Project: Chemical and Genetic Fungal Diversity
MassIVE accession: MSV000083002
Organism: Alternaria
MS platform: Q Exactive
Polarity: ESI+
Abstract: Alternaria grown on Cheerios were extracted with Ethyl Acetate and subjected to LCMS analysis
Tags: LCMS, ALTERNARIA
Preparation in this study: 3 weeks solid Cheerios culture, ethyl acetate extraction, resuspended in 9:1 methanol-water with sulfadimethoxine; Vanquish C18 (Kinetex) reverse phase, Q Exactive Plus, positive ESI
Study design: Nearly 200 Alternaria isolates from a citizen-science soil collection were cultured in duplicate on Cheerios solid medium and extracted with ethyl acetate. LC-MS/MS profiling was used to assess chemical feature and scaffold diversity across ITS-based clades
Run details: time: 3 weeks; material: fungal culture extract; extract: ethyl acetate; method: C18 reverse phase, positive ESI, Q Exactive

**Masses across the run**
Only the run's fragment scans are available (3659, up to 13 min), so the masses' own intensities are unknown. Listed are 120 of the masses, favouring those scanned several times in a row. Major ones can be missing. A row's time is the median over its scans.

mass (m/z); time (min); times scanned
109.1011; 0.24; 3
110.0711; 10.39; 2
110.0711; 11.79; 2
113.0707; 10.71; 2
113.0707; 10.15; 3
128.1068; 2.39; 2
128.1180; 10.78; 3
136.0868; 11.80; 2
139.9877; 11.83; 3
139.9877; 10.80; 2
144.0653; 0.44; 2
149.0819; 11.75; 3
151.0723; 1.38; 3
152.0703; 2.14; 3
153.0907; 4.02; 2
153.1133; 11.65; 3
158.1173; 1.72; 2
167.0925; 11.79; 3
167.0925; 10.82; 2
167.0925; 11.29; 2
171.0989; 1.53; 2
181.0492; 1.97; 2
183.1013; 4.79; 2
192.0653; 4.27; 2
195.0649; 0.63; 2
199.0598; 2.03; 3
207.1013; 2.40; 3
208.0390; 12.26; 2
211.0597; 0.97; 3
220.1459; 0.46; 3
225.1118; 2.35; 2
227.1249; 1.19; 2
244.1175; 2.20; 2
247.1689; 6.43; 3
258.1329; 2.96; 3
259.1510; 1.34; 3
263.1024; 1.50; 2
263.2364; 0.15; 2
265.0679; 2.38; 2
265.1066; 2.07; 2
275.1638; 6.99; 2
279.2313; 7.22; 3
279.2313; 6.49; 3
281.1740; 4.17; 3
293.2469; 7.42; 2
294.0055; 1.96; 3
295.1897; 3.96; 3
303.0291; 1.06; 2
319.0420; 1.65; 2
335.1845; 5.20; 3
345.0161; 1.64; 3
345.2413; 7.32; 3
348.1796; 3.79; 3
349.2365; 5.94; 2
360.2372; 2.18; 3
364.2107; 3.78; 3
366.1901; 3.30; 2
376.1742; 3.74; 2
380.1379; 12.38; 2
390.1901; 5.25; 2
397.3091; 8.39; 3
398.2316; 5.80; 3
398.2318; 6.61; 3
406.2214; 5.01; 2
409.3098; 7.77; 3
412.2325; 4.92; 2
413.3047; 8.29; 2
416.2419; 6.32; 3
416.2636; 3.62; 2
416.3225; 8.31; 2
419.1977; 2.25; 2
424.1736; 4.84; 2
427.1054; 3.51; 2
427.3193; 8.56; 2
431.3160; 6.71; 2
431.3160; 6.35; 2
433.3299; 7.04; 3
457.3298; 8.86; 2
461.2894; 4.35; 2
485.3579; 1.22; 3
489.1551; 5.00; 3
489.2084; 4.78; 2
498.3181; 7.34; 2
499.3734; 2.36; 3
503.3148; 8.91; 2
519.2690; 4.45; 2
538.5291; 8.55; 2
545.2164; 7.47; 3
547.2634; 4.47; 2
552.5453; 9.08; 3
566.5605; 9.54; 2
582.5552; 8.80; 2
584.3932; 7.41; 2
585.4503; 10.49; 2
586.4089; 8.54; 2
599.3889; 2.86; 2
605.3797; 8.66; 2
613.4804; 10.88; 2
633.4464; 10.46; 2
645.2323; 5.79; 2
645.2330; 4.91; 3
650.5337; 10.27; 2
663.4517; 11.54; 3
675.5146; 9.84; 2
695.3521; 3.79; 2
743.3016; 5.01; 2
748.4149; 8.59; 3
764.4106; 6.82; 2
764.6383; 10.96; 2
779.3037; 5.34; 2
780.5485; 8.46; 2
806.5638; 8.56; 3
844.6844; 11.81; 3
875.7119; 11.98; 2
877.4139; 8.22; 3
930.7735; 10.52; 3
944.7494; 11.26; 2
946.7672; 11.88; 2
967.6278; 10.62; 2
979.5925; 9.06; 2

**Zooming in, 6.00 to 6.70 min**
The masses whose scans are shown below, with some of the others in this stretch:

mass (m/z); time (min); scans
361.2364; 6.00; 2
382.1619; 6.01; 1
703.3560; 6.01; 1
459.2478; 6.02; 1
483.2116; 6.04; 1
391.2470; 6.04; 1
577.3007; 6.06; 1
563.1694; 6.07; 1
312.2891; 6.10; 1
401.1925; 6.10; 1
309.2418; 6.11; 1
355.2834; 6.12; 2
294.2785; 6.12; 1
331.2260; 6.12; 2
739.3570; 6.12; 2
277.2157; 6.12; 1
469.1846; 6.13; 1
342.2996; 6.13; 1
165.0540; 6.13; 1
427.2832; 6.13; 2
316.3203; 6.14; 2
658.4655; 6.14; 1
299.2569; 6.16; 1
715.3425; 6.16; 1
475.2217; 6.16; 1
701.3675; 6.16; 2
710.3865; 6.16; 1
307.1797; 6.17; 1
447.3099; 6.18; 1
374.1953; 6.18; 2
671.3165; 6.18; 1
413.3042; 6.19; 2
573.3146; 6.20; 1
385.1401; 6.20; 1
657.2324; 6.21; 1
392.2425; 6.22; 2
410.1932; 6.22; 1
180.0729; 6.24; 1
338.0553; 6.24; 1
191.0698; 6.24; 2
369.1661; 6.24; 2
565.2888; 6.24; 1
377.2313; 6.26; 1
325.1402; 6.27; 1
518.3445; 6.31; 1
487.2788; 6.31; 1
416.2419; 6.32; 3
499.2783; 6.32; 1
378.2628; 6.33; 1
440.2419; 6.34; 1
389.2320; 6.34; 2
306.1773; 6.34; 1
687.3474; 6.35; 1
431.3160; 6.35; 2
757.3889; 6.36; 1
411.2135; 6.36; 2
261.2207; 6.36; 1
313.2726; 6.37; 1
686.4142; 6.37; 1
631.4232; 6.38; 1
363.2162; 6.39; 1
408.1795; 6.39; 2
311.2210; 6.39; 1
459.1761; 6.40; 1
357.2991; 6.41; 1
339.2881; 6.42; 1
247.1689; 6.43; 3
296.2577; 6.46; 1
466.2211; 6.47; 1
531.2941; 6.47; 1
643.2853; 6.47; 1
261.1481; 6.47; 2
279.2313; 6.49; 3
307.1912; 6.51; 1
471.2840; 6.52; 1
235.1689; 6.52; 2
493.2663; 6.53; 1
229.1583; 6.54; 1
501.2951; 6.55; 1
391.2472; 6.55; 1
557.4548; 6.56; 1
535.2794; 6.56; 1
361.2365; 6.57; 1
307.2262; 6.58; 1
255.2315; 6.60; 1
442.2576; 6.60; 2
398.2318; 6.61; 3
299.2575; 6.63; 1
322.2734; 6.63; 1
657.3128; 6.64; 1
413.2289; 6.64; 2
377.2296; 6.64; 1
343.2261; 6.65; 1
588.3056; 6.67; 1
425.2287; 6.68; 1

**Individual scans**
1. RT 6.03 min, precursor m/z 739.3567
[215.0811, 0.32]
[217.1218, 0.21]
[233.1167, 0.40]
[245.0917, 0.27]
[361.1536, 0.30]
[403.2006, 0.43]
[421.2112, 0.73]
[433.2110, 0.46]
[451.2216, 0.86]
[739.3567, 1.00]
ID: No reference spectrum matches. Formula candidates: C43H51N2O9+ 0.54. Top candidate: [M+H]+ of C43H50N2O9. If C43H51N2O9+: fragment formulas: 451.2216 C26H31N2O5+, 433.2110 C26H29N2O4+, 421.2112 C25H29N2O4+, 403.2006 C25H27N2O3+, 361.1536 C22H21N2O3+, 245.0917 C13H13N2O3+, 233.1167 C14H17O3+, 217.1218 C14H17O2+, 215.0811 C12H11N2O2+.

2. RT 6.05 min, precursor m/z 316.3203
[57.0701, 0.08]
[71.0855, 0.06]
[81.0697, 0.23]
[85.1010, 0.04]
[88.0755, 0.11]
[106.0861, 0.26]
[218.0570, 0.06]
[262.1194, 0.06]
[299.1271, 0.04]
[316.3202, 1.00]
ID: Tentative composition C19H42NO2+.
Peak assignments:
  316.3202 = C19H42NO2+ (precursor)
  106.0861 = C4H12NO2+
  88.0755 = C4H10NO+
  85.1010 = C6H13+
  81.0697 = C6H9+
  71.0855 = C5H11+
  57.0701 = C4H9+

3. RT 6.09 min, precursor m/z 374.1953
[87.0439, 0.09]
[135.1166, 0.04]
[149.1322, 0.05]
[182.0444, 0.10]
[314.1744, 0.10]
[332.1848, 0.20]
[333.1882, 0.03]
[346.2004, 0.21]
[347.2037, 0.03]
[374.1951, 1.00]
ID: C21H28NO5+; most likely C21H27NO5 as [M+H]+. No structure assigned.
Chance of each structure for C21H27NO5 [M+H]+:
  CC(=O)OCCNc1cc(C2C(C)C=CC3CCCCC32)oc(=O)c1C=O (in silico), p=0.13
  something else, p=0.87
Peak assignments:
  374.1951 = C21H28NO5+ (precursor)
  346.2004 = C20H28NO4+ (CO lost)
  332.1848 = C19H26NO4+ (C2H2O lost)
  314.1744 = C19H24NO3+ (C2H4O2 lost)
  182.0444 = C8H8NO4+
  149.1322 = C11H17+
  135.1166 = C10H15+
  87.0439 = C4H7O2+

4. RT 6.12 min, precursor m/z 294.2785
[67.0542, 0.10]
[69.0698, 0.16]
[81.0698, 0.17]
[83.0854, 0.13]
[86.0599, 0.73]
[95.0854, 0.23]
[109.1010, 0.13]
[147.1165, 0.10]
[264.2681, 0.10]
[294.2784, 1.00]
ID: The ion is C19H36NO+.
Peak assignments:
  294.2784 = C19H36NO+ (precursor)
  264.2681 = C18H34N+ (CH2O lost)
  147.1165 = C11H15+
  109.1010 = C8H13+
  95.0854 = C7H11+
  86.0599 = C4H8NO+
  83.0854 = C6H11+
  81.0698 = C6H9+
  69.0698 = C5H9+
  67.0542 = C5H7+

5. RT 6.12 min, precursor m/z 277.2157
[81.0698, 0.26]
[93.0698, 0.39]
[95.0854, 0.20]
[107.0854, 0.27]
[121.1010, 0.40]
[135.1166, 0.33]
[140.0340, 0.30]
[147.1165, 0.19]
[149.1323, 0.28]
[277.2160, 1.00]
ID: The ion is C18H29O2+. Class: Fatty Acyls.
Peak assignments:
  277.2160 = C18H29O2+ (precursor)
  149.1323 = C11H17+
  147.1165 = C11H15+
  135.1166 = C10H15+
  121.1010 = C9H13+
  107.0854 = C8H11+
  95.0854 = C7H11+
  93.0698 = C7H9+
  81.0698 = C6H9+

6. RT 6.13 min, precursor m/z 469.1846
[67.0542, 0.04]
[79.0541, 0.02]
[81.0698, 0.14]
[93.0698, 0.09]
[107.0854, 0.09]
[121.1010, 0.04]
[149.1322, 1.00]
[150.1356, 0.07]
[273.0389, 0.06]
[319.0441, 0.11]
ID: Formula only (level 4): ion C26H29O8+; adduct uncertain.
Peak assignments:
  319.0441 = C15H11O8+
  273.0389 = C14H9O6+
  149.1322 = C11H17+
  121.1010 = C9H13+
  107.0854 = C8H11+
  93.0698 = C7H9+
  81.0698 = C6H9+

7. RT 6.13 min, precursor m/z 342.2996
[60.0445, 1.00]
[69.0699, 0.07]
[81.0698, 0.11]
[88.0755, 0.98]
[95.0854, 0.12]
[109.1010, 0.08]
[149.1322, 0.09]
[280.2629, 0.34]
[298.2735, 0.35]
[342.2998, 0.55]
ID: Tentative composition C20H40NO3+.
Peak assignments:
  342.2998 = C20H40NO3+ (precursor)
  298.2735 = C18H36NO2+ (C2H4O lost)
  280.2629 = C18H34NO+ (C2H6O2 lost)
  149.1322 = C11H17+
  109.1010 = C8H13+
  95.0854 = C7H11+
  88.0755 = C4H10NO+
  81.0698 = C6H9+
  69.0699 = C5H9+
  60.0445 = C2H6NO+

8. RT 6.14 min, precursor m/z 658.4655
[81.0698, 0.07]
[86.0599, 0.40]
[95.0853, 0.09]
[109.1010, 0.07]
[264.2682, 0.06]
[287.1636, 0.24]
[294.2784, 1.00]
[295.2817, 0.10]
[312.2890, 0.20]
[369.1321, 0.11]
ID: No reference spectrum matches. Formula candidates: C39H64NO7+ 0.69. If C39H64NO7+: assigned product ions: 312.2890 C19H38NO2+, 294.2784 C19H36NO+, 287.1636 C18H23O3+, 264.2682 C18H34N+, 109.1010 C8H13+, 95.0853 C7H11+, 86.0599 C4H8NO+, 81.0698 C6H9+.

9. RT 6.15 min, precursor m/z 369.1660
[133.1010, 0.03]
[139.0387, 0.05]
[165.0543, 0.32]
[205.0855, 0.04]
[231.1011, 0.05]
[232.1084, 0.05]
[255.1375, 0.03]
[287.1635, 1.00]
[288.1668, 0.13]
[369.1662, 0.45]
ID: C20H26NaO5+; most likely C20H26O5 as [M+Na]+. No structure assigned.
Chance of each structure for C20H26O5 [M+Na]+:
  COc1cc(C2C(C)C=CC3CCCCC32)oc(=O)c1COC(C)=O (in silico), p=0.09
  CC=CC=CCCCCC=Cc1cc(OC)c(COC(C)=O)c(=O)o1 (in silico), p=0.03
  something else, p=0.88
Peak assignments:
  369.1662 = C20H26NaO5+ (precursor)
  287.1635 = C18H23O3+ (C2H3NaO2 lost)
  231.1011 = C14H15O3+
  165.0543 = C9H9O3+
  139.0387 = C7H7O3+

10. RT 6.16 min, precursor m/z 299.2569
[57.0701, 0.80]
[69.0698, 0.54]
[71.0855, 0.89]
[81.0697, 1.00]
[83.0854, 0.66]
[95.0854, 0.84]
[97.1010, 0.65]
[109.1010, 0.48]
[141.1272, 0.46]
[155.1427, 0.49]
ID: C18H35O3+; most likely C18H34O3 as [M+H]+. No structure assigned.
Chance of each structure for C18H34O3 [M+H]+:
  9-Oxooctadecanoic acid, CCCCCCCCCC(=O)CCCCCCCC(=O)O, p=0.46
  10-Oxooctadecanoic acid, CCCCCCCCC(=O)CCCCCCCCC(=O)O, p=0.05
  FA 18:1+1O, CCCCCCCCC1OC1CCCCCCCC(=O)O, p=0.04
  something else, p=0.45
Peak assignments:
  155.1427 = C10H19O+
  141.1272 = C9H17O+
  109.1010 = C8H13+
  97.1010 = C7H13+
  95.0854 = C7H11+
  83.0854 = C6H11+
  81.0697 = C6H9+
  71.0855 = C5H11+
  69.0698 = C5H9+
  57.0701 = C4H9+

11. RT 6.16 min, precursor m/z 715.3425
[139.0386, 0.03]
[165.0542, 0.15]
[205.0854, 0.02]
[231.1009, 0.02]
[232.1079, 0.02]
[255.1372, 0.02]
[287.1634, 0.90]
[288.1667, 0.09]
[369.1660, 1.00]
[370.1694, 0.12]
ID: Elutes with scan 9, and the two masses fit one molecule, C20H26O5, as [M+Na]+ there and [2M+Na]+ here. So this ion is probably C40H52NaO10+.
Peak assignments:
  369.1660 = C20H26NaO5+
  287.1634 = C18H23O3+
  165.0542 = C9H9O3+

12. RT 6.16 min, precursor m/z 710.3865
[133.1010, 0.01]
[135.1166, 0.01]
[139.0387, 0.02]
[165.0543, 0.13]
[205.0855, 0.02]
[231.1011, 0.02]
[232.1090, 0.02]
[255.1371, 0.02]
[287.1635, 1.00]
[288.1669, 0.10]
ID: Appears at about the same time as scan 9, and together they fit one molecule, C20H26O5, as [M+Na]+ there and [2M+NH4]+ here. So this ion is probably C40H56NO10+.
Peak assignments:
  287.1635 = C18H23O3+
  165.0543 = C9H9O3+

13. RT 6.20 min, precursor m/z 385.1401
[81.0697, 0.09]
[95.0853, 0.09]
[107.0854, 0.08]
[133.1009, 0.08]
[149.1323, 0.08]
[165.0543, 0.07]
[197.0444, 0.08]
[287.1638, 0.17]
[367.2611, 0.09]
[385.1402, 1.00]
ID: Comes out with scan 9, and together they fit one molecule, C20H26O5, as [M+Na]+ there and [M+K]+ here. So this ion is probably C20H26KO5+.
Peak assignments:
  385.1402 = C20H26KO5+ (precursor)
  287.1638 = C18H23O3+ (C2H3KO2 lost)
  197.0444 = C9H9O5+
  165.0543 = C9H9O3+
  149.1323 = C11H17+
  107.0854 = C8H11+
  95.0853 = C7H11+
  81.0697 = C6H9+

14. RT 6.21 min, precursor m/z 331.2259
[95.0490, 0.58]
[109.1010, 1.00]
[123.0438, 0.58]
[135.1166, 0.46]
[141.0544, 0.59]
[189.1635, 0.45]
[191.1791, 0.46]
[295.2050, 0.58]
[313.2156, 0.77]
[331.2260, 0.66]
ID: The ion is C21H31O3+.
Peak assignments:
  331.2260 = C21H31O3+ (precursor)
  313.2156 = C21H29O2+ (H2O lost)
  295.2050 = C21H27O+ (2 H2O lost)
  191.1791 = C14H23+
  189.1635 = C14H21+
  141.0544 = C7H9O3+
  135.1166 = C10H15+
  123.0438 = C7H7O2+
  109.1010 = C8H13+
  95.0490 = C6H7O+

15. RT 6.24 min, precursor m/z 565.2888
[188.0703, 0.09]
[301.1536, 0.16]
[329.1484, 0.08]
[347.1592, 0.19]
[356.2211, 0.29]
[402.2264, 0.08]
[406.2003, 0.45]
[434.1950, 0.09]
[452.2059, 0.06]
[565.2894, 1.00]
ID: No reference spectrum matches. Formula candidates: C32H41N2O7+ 0.63. Top candidate: [M+H]+ of C32H40N2O7. If C32H41N2O7+: fragment formulas: 452.2059 C26H30NO6+, 434.1950 C26H28NO5+, 406.2003 C25H28NO4+, 402.2264 C23H32NO5+, 356.2211 C22H30NO3+, 347.1592 C18H23N2O5+, 329.1484 C18H21N2O4+, 301.1536 C17H21N2O3+, 188.0703 C11H10NO2+.

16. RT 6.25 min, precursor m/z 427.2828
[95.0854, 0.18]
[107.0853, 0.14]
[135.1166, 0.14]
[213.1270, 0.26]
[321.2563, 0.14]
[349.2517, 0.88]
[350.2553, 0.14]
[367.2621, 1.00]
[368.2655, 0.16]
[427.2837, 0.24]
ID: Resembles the [M+H]+ spectrum of 1-Naphthalenepentanoic acid, decahydro-5-(methoxycarbonyl)-beta,5,8a-trimethyl-2-methylene- (C=C1CCC2C(C)(C(=O)OC)CCCC2(C)C1CCC(C)CC(=O)O, m/z 351.2530); the precursor differs by +C6H4. That gives C27H38O4 ([M+H]+). The link is tentative.
Peak assignments:
  427.2837 = C27H39O4+ (precursor)
  367.2621 = C25H35O2+ (C2H4O2 lost)
  349.2517 = C25H33O+ (C2H6O3 lost)
  321.2563 = C24H33+
  135.1166 = C10H15+
  107.0853 = C8H11+
  95.0854 = C7H11+

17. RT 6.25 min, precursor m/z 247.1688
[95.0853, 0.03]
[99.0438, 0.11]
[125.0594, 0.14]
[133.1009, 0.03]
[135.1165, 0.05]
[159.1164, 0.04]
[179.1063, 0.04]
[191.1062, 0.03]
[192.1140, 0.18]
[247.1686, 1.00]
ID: The ion is C16H23O2+.
Peak assignments:
  247.1686 = C16H23O2+ (precursor)
  192.1140 = C12H16O2+•
  191.1062 = C12H15O2+ (C4H8 lost)
  179.1063 = C11H15O2+ (C5H8 lost)
  159.1164 = C12H15+ (C4H8O2 lost)
  135.1165 = C10H15+
  125.0594 = C7H9O2+
  99.0438 = C5H7O2+
  95.0853 = C7H11+

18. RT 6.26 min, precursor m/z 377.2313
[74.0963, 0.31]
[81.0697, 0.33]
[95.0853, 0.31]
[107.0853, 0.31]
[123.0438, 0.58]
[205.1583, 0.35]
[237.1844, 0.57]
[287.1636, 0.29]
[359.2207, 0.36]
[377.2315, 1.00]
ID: C22H33O5+; most likely C22H32O5 as [M+H]+. No structure assigned. Class: Prenol lipids.
Peak assignments:
  377.2315 = C22H33O5+ (precursor)
  359.2207 = C22H31O4+ (H2O lost)
  287.1636 = C18H23O3+ (C4H10O2 lost)
  237.1844 = C15H25O2+
  205.1583 = C14H21O+
  123.0438 = C7H7O2+
  107.0853 = C8H11+
  95.0853 = C7H11+
  81.0697 = C6H9+

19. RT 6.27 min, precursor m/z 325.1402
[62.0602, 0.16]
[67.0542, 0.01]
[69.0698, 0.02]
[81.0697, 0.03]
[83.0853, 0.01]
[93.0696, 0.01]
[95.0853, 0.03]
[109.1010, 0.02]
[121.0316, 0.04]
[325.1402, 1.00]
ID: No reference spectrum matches. Formula: undetermined. Fragments with one fitting formula: 109.1010 C8H13+, 95.0853 C7H11+, 93.0696 C7H9+, 83.0853 C6H11+, 81.0697 C6H9+, 69.0698 C5H9+, 67.0542 C5H7+, 62.0602 C2H8NO+.

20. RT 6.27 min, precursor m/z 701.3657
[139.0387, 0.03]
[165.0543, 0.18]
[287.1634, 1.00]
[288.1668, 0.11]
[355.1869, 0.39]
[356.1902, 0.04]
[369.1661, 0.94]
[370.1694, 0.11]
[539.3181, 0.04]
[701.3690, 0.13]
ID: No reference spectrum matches. Formula candidates: C34H57N2O11S+ 0.25.

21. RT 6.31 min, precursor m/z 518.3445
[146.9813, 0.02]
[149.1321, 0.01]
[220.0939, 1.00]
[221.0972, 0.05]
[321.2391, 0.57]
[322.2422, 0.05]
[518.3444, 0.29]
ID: Tentative composition C28H49NNaO6+.
Peak assignments:
  518.3444 = C28H49NNaO6+ (precursor)
  321.2391 = C18H34NaO3+
  220.0939 = C10H15NNaO3+

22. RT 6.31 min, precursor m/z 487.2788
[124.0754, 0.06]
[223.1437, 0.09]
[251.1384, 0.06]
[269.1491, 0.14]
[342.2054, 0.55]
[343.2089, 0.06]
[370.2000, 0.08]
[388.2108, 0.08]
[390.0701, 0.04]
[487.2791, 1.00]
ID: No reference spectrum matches. Formula candidates: C27H39N2O6+ 0.39. Fragments with one fitting formula: 124.0754 C7H10NO+.

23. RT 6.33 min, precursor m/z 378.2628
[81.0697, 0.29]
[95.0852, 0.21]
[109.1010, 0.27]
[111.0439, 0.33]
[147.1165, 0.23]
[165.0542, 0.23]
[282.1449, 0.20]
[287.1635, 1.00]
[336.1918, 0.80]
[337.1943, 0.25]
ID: Tentative composition C22H36NO4+.
Peak assignments:
  165.0542 = C9H9O3+
  147.1165 = C11H15+
  111.0439 = C6H7O2+
  109.1010 = C8H13+
  95.0852 = C7H11+
  81.0697 = C6H9+

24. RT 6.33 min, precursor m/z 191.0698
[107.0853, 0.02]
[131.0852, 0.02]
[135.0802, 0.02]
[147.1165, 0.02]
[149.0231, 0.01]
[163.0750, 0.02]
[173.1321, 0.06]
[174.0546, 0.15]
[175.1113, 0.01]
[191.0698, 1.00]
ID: Tentative composition C11H11O3+. A better scan would help confirm this.

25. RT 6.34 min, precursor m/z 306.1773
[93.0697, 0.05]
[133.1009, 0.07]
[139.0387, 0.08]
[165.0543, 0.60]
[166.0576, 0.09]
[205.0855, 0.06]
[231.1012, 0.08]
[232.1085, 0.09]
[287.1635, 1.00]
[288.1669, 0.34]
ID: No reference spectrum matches. Formula: undetermined. Fragments with one fitting formula: 139.0387 C7H7O3+.

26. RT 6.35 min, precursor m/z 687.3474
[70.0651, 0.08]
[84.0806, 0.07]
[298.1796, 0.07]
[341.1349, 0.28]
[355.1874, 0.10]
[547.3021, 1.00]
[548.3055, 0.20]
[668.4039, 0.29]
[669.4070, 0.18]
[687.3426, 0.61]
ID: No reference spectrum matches. Formula: undetermined. Fragments with one fitting formula: 84.0806 C5H10N+, 70.0651 C4H8N+.

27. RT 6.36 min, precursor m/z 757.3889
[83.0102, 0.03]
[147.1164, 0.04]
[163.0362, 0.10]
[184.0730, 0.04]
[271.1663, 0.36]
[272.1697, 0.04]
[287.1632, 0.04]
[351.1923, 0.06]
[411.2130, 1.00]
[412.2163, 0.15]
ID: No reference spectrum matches. Formula candidates: C43H58NaO10+ 0.12.

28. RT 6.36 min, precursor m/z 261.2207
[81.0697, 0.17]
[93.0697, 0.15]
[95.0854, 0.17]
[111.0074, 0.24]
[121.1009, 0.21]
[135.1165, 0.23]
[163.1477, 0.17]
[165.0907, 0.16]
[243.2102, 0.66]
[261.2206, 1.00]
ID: A weak lead: FA 18:3, C18H30O2, [M+H-H2O]+.
Peak assignments:
  261.2206 = C18H29O+ (precursor)
  243.2102 = C18H27+ (H2O lost)
  163.1477 = C12H19+ (C6H10O lost)
  135.1165 = C10H15+
  121.1009 = C9H13+
  95.0854 = C7H11+
  93.0697 = C7H9+
  81.0697 = C6H9+

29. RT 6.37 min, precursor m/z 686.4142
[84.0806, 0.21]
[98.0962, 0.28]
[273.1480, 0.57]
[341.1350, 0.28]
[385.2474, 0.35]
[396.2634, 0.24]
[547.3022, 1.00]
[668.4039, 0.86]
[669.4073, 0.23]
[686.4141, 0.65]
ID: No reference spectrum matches. Formula candidates: C41H56N3O6+ 0.34. Neutral losses: H2O to 668.4039. Fragments with one fitting formula: 98.0962 C6H12N+, 84.0806 C5H10N+. Commonly read as 84.0806 (lysine or pipecolate immonium), though other structures fit.

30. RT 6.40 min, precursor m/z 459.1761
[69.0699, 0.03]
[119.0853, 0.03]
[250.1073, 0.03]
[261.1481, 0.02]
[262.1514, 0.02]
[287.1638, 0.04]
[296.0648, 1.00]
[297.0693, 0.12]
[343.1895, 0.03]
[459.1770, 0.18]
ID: C26H28NaO6+; most likely C26H28O6 as [M+Na]+. No structure assigned.
Peak assignments:
  459.1770 = C26H28NaO6+ (precursor)
  296.0648 = C15H13NaO5+•

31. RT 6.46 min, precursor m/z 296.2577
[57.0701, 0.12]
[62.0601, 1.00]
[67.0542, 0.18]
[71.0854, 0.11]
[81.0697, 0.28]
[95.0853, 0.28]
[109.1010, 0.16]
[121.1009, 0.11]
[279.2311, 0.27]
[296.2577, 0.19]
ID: [M+H]+ of NAE 16:2, C18H33NO2 (rule-based lipid annotation).
Peak assignments:
  296.2577 = C18H34NO2+ (precursor)
  279.2311 = C18H31O2+ (NH3 lost)
  121.1009 = C9H13+
  109.1010 = C8H13+
  95.0853 = C7H11+
  81.0697 = C6H9+
  71.0854 = C5H11+
  67.0542 = C5H7+
  62.0601 = C2H8NO+
  57.0701 = C4H9+

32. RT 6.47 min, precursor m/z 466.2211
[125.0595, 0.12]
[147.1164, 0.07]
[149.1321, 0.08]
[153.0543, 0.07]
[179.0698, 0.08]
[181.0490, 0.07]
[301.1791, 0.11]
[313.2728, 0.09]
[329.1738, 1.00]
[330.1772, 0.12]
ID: Tentative composition C27H32NO6+.
Peak assignments:
  329.1738 = C20H25O4+
  301.1791 = C19H25O3+
  181.0490 = C9H9O4+
  179.0698 = C10H11O3+
  153.0543 = C8H9O3+
  149.1321 = C11H17+
  147.1164 = C11H15+
  125.0595 = C7H9O2+

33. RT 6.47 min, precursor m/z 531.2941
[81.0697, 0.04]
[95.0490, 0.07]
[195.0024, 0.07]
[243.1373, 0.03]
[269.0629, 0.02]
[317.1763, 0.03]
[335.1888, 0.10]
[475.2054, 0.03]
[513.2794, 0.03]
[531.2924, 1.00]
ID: The ion is C30H43O8+. A better scan would help confirm this.

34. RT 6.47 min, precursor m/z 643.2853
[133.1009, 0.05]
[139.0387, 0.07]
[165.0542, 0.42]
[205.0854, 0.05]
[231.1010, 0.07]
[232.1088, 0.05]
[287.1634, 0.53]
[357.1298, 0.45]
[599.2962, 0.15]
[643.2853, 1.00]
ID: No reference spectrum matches. Formula candidates: C33H43N2O11+ 0.10. Neutral losses: CO2 to 599.2962. Fragments with one fitting formula: 139.0387 C7H7O3+.

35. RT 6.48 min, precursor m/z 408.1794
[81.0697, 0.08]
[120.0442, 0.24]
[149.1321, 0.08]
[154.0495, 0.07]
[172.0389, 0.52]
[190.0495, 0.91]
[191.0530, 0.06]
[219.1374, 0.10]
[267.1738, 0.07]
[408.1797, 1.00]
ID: Tentative composition C24H26NO5+.
Peak assignments:
  408.1797 = C24H26NO5+ (precursor)
  267.1738 = C19H23O+
  219.1374 = C14H19O2+
  190.0495 = C10H8NO3+
  172.0389 = C10H6NO2+
  154.0495 = C7H8NO3+
  149.1321 = C11H17+
  120.0442 = C7H6NO+
  81.0697 = C6H9+

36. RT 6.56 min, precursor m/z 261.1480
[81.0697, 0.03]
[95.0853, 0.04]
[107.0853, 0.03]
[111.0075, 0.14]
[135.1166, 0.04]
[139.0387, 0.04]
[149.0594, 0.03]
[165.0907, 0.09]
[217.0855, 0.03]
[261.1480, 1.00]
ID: The ion is C16H21O3+.
Peak assignments:
  261.1480 = C16H21O3+ (precursor)
  217.0855 = C13H13O3+ (C3H8 lost)
  165.0907 = C10H13O2+ (C6H8O lost)
  149.0594 = C9H9O2+
  139.0387 = C7H7O3+
  135.1166 = C10H15+
  111.0075 = C5H3O3+
  107.0853 = C8H11+
  95.0853 = C7H11+
  81.0697 = C6H9+

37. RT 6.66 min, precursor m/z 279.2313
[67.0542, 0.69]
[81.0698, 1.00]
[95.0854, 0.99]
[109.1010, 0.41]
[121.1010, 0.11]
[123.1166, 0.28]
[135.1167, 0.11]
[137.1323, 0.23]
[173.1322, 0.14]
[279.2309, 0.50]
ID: This mass peaks at the same time as that of scan 31, and the two masses fit one molecule, C18H33NO2, as [M+H]+ there and [M+H-NH3]+ here. That would make the ion C18H31O2+.
Peak assignments:
  279.2309 = C18H31O2+ (precursor)
  137.1323 = C10H17+
  135.1167 = C10H15+
  123.1166 = C9H15+
  121.1010 = C9H13+
  109.1010 = C8H13+
  95.0854 = C7H11+
  81.0698 = C6H9+
  67.0542 = C5H7+

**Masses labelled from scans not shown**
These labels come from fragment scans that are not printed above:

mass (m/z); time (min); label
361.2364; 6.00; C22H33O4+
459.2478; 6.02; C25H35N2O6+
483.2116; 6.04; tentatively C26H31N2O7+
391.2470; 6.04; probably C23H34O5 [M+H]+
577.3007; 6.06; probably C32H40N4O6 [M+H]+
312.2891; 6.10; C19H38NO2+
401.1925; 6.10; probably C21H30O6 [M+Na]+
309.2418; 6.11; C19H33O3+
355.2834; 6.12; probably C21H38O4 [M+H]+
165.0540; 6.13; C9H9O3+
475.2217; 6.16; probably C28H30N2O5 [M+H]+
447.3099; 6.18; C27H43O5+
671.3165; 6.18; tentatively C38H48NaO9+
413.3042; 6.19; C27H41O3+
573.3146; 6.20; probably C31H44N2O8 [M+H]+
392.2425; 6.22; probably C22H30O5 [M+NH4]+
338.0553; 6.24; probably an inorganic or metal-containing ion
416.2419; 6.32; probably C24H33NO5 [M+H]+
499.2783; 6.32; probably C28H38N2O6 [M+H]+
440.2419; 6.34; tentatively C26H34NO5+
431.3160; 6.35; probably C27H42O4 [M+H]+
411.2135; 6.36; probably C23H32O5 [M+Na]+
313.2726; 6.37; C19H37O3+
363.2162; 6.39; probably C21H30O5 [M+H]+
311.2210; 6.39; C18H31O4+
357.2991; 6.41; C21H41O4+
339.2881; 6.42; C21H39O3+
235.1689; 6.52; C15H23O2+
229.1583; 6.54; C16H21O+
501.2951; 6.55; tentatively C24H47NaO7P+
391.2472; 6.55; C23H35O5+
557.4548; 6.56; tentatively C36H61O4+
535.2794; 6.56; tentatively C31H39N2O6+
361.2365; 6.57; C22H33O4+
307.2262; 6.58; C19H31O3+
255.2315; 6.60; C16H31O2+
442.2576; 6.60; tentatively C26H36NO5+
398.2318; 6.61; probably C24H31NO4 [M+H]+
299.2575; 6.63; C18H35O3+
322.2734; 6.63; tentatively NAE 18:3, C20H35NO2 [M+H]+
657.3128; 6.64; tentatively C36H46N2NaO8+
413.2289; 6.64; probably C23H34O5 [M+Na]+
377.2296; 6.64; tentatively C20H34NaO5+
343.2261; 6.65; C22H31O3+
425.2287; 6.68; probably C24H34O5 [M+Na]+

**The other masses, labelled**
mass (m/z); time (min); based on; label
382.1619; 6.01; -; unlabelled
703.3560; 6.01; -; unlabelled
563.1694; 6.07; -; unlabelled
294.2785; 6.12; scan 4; C19H36NO+
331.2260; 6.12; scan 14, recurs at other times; C21H31O3+ (perhaps background, or a peak's tail)
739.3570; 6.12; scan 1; unlabelled
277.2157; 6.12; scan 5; C18H29O2+
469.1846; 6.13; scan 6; C26H29O8+
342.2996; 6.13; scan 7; tentatively C20H40NO3+
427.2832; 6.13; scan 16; probably C27H38O4 [M+H]+
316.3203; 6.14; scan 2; tentatively C19H42NO2+
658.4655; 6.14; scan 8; unlabelled
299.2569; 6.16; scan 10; probably C18H34O3 [M+H]+
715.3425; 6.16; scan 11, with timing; probably [2M+Na]+ of the molecule that gives 369.1661 (C20H26O5)
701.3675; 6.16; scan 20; unlabelled
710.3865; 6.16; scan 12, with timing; probably [2M+NH4]+ of the molecule that gives 369.1661 (C20H26O5)
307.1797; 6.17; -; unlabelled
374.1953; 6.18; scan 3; probably C21H27NO5 [M+H]+
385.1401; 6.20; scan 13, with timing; probably [M+K]+ of the molecule that gives 369.1661 (C20H26O5)
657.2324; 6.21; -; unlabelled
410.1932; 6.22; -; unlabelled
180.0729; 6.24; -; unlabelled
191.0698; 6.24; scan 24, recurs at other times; tentatively C11H11O3+ (perhaps background, or a peak's tail)
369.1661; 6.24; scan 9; probably C20H26O5 [M+Na]+
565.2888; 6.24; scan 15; unlabelled
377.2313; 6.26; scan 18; probably C22H32O5 [M+H]+
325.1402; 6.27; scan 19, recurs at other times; unlabelled (perhaps background, or a peak's tail)
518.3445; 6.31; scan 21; tentatively C28H49NNaO6+
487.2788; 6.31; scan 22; unlabelled
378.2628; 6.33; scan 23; tentatively C22H36NO4+
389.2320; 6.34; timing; probably [M+H]+ of the molecule that gives 411.2135 (C23H32O5)
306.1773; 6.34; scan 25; unlabelled
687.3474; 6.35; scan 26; unlabelled
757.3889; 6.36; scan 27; unlabelled
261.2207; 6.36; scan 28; tentatively FA 18:3, C18H30O2 [M+H-H2O]+
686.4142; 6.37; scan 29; unlabelled
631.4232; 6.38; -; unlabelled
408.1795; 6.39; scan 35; tentatively C24H26NO5+
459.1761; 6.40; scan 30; probably C26H28O6 [M+Na]+
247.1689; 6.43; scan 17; C16H23O2+
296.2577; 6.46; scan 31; NAE 16:2, C18H33NO2 [M+H]+
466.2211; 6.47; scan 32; tentatively C27H32NO6+
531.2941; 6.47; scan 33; probably C30H43O8+
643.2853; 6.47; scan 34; unlabelled
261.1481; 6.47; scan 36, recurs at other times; C16H21O3+ (perhaps background, or a peak's tail)
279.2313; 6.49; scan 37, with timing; probably [M+H-NH3]+ of the molecule that gives 296.2577 (NAE 16:2)
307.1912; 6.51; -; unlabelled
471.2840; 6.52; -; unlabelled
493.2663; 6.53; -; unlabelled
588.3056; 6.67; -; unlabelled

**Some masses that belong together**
- At 6.24 min, 4 masses probably come from one molecule, C20H26O5: 369.1661 [M+Na]+, 385.1401 [M+K]+, 715.3425 [2M+Na]+ and 710.3865 [2M+NH4]+.
- At 6.36 min, 2 masses probably come from one molecule, C23H32O5: 411.2135 [M+Na]+ and 389.2320 [M+H]+.
- At 6.46 min, 2 masses probably come from one molecule, NAE 16:2 (C18H33NO2): 296.2577 [M+H]+ and 279.2313 [M+H-NH3]+.